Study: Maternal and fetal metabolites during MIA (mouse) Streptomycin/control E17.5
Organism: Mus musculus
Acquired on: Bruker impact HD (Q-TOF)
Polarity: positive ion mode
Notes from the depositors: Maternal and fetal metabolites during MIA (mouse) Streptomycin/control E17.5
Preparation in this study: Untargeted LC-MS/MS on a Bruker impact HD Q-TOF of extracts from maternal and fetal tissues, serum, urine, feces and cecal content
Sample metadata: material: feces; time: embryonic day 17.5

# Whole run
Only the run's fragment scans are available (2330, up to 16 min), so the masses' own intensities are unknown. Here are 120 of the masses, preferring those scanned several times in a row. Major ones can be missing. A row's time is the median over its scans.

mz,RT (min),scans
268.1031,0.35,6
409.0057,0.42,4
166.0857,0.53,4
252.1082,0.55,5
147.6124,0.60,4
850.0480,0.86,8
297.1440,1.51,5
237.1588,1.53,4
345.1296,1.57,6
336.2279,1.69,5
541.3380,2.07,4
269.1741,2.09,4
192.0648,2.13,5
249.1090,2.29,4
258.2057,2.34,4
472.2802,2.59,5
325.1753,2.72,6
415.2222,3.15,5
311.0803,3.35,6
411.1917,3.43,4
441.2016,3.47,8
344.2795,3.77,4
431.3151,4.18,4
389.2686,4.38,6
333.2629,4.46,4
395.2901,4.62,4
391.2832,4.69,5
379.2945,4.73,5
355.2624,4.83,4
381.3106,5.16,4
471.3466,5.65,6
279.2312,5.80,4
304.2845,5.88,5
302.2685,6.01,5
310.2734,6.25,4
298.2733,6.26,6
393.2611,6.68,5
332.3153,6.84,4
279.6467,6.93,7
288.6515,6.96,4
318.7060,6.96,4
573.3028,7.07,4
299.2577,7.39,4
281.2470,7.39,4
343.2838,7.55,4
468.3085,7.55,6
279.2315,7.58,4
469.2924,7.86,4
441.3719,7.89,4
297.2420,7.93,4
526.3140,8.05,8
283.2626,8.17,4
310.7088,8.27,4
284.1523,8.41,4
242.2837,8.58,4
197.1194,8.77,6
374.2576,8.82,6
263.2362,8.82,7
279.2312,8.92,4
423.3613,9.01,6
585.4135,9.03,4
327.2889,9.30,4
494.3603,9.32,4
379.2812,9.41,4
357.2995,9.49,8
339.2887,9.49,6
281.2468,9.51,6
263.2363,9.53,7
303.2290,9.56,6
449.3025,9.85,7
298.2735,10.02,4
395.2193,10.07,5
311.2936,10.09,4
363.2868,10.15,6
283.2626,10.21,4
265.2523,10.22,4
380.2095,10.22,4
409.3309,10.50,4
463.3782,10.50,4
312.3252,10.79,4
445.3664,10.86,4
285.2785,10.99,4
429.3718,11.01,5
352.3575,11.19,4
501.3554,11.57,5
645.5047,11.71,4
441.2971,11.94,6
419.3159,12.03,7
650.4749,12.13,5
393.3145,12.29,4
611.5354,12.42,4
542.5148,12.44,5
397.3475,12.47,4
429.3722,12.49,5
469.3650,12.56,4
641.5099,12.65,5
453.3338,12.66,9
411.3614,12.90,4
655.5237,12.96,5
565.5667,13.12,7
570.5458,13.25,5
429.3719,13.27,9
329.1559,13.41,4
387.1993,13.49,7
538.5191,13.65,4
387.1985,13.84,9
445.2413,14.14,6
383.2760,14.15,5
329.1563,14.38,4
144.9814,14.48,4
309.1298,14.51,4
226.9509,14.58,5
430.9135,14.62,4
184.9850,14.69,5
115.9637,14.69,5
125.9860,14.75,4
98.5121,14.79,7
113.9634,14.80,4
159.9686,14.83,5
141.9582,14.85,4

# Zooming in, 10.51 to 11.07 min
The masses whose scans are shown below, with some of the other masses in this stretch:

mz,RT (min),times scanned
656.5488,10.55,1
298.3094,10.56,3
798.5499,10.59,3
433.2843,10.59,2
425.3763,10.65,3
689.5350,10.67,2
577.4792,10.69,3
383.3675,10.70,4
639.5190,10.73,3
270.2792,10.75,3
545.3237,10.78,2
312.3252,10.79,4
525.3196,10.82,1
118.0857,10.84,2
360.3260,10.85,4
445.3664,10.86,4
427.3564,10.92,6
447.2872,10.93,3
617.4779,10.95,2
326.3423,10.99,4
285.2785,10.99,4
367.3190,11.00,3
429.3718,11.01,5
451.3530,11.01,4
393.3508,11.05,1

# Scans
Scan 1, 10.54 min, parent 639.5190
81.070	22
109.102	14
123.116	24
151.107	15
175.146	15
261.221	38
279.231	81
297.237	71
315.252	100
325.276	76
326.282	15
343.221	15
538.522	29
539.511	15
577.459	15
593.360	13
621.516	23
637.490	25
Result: Small ions: 151.107 C5H15N2O3+, 123.116 C9H15+, 81.070 C6H9+. No formula scored well. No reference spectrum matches.

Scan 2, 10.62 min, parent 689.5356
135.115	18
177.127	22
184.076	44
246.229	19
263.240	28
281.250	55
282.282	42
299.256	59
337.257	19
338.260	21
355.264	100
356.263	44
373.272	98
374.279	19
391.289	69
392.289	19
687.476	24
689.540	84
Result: No formula scored well. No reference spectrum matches.

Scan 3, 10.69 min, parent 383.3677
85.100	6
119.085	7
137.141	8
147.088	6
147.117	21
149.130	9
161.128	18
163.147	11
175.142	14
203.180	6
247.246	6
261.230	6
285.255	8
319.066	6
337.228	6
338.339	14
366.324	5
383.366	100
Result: Best ion formula, uncertain: C28H47+. A better scan would help confirm this.

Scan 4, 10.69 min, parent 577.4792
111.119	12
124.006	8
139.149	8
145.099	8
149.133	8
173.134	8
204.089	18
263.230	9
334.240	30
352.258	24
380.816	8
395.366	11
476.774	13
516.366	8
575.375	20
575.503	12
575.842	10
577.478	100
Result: No formula scored well. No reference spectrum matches.

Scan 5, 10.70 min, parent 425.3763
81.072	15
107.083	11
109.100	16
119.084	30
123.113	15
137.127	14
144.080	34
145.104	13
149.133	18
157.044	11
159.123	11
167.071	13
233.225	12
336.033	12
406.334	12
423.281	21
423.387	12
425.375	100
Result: Composition C30H49O+; not identified further. A better scan would help confirm this. Some main peaks are unassigned, so the spectrum may be mixed.

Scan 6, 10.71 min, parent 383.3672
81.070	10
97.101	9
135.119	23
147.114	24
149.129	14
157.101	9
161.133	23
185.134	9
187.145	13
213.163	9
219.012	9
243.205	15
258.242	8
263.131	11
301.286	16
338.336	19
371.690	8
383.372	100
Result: Small ions: 157.101 C12H13+, 97.101 C7H13+, 81.070 C6H9+. No formula scored well. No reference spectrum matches.

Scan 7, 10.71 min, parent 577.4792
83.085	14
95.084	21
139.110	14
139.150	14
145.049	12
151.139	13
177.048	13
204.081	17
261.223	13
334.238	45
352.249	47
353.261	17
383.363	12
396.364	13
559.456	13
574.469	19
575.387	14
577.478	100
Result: Small ions: 83.085 C6H11+. No formula scored well. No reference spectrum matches.

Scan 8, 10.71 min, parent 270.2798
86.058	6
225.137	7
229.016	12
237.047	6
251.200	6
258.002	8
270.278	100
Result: Best ion formula, uncertain: C17H36NO+. A better scan would help confirm this.

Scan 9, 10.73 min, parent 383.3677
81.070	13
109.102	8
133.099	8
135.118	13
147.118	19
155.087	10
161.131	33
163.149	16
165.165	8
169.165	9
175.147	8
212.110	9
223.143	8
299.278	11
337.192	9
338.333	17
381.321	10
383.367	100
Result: Best ion formula, uncertain: C28H47+. A better scan would help confirm this.

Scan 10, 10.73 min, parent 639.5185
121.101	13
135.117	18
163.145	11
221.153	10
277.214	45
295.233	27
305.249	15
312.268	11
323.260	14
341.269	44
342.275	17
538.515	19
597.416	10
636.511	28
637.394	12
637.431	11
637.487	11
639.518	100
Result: Small ions: 135.117 C10H15+, 121.101 C9H13+. No formula scored well. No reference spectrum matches.

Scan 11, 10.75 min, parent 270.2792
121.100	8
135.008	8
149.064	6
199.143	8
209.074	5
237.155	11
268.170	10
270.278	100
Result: Best ion formula, uncertain: C17H36NO+. A better scan would help confirm this.

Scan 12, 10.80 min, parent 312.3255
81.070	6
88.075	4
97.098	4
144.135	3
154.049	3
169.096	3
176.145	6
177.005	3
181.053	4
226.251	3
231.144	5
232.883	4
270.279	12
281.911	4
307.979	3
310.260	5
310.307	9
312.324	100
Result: Best ion formula, uncertain: C20H42NO+.

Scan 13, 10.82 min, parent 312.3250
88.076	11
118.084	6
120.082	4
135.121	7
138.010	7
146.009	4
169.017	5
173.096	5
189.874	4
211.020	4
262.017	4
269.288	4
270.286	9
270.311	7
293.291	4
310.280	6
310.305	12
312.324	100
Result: Best ion formula, uncertain: C20H42NO+. A better scan would help confirm this.

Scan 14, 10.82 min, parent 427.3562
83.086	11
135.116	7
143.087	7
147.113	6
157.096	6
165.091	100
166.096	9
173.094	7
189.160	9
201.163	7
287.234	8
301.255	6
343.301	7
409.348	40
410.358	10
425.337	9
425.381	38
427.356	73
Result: C29H47O2+; most likely C29H46O2 as [M+H]+. No structure assigned. (p = 0.74). Class: Prenol lipids.
Peak formulas, by exact mass: 427.356 precursor | 409.348 C29H45O+ loss of H2O | 201.163 C15H21+ | 165.091 C10H13O2+ | 135.116 C10H15+ | 83.086 C6H11+
Ranked candidates for C29H46O2 [M+H]+: CC(C)=CCCC(C)=CCCC(C)CCCC1(C)CCc2c(C)c(O)c(C)c(C)c2O1 (14%) | C=CC(C(C)CCC=C(C)CCCC(C)C)C1(C)CCc2c(C)c(O)c(C)c(C)c2O1 (6%) | Cc1c(C)c2c(c(C)c1O)CCC(C)(CCCC(C)CC=CC(C)C=CCC(C)C)O2 (4%) | none of these (76%)

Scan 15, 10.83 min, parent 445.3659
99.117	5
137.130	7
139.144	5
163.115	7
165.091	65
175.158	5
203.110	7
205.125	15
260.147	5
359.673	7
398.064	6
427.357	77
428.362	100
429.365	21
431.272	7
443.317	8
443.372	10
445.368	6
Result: C29H49O3+; most likely C29H48O3 as [M+H]+. No structure assigned. A better scan would help confirm this. (p = 0.73).
Peak formulas, by exact mass: 445.368 precursor | 428.362 C29H48O2+• | 427.357 C29H47O2+ loss of H2O | 165.091 C10H13O2+ | 99.117 C7H15+

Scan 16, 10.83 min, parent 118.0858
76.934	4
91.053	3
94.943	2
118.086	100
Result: Composition C5H12NO2+; not identified further.

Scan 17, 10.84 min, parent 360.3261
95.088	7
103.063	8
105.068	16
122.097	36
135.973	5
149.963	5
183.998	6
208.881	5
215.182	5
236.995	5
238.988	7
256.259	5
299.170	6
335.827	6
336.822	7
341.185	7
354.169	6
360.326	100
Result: [M+H]+ of C24H41NO; a weak lead is C16 0 N-Acyl 2-phenylethylamine, CCCCCCCCCCCCCCCC(=O)NCCc1ccccc1 or something close to it.

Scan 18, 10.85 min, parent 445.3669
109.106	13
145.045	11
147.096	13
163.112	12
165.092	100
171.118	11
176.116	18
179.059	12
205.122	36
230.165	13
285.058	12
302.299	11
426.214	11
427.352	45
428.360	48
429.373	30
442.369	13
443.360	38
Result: Best ion formula, uncertain: C29H49O3+.

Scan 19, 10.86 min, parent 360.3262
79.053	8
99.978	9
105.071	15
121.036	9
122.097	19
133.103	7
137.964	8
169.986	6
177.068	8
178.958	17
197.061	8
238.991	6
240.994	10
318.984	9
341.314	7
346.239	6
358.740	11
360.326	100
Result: Composition C24H42NO+; not identified further. A better scan would help confirm this.

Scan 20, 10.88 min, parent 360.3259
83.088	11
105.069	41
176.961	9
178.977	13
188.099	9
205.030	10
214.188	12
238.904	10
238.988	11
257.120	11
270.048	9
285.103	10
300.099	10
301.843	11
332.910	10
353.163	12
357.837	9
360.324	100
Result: Best ion formula, uncertain: C24H42NO+.

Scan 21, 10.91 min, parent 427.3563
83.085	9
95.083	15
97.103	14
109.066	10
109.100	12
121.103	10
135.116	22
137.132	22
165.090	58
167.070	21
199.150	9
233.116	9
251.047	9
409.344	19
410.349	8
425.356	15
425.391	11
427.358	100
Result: Composition C29H47O2+; not identified further.

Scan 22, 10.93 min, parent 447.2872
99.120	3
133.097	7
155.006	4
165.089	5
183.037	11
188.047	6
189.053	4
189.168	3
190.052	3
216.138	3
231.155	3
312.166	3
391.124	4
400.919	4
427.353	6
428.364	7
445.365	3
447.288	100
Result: Small ions: 133.097 C5H13N2O2+. No formula scored well. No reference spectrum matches.

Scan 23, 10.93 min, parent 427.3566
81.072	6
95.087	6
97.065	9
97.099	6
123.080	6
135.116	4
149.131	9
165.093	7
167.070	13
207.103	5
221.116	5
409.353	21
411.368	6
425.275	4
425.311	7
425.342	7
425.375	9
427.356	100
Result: Best ion formula, uncertain: C29H47O2+.

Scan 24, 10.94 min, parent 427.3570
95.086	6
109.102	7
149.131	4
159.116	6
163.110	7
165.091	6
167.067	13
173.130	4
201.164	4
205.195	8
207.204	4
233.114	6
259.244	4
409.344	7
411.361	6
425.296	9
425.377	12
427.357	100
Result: Best ion formula, uncertain: C29H47O2+.

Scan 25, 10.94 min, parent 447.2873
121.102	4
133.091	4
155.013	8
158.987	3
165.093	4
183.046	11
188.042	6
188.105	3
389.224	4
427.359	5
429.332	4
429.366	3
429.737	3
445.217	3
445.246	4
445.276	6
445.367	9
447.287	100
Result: No formula scored well. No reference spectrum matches.

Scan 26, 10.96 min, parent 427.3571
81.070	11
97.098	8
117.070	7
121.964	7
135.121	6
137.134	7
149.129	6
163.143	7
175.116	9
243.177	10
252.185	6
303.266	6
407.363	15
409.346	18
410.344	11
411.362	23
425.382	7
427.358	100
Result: Composition C29H47O2+; not identified further.

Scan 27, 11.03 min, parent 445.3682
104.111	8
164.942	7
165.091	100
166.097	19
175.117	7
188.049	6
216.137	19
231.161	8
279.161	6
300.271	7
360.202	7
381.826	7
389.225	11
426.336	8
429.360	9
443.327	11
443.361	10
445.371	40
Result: C29H49O3+; most likely C29H48O3 as [M+H]+. No structure assigned. A better scan would help confirm this. (p = 0.76).
Peak formulas, by exact mass: 445.371 precursor | 165.091 C10H13O2+

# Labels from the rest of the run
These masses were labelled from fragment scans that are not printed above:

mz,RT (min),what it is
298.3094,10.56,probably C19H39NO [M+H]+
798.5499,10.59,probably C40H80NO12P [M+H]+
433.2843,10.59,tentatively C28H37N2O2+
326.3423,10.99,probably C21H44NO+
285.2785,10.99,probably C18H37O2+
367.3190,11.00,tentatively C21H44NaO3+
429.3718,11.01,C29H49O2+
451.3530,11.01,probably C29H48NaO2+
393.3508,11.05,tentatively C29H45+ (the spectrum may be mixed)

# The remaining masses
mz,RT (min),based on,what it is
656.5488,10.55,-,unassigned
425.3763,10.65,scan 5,probably C30H49O+ (the spectrum may be mixed)
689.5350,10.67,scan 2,unassigned
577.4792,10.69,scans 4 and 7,unassigned
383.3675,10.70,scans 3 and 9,tentatively C28H47+
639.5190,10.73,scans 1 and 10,unassigned
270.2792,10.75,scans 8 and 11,tentatively C17H36NO+
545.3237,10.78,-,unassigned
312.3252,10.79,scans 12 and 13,tentatively C20H42NO+
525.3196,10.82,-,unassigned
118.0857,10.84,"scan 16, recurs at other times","probably C5H12NO2+ (perhaps background, or a peak's tail)"
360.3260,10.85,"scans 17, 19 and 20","tentatively C16 0 N-Acyl 2-phenylethylamine or an isomer, C24H41NO [M+H]+"
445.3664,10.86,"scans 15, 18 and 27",probably C29H48O3 [M+H]+
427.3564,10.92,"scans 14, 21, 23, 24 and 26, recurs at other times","probably C29H46O2 [M+H]+ (perhaps background, or a peak's tail)"
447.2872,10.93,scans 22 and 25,unassigned
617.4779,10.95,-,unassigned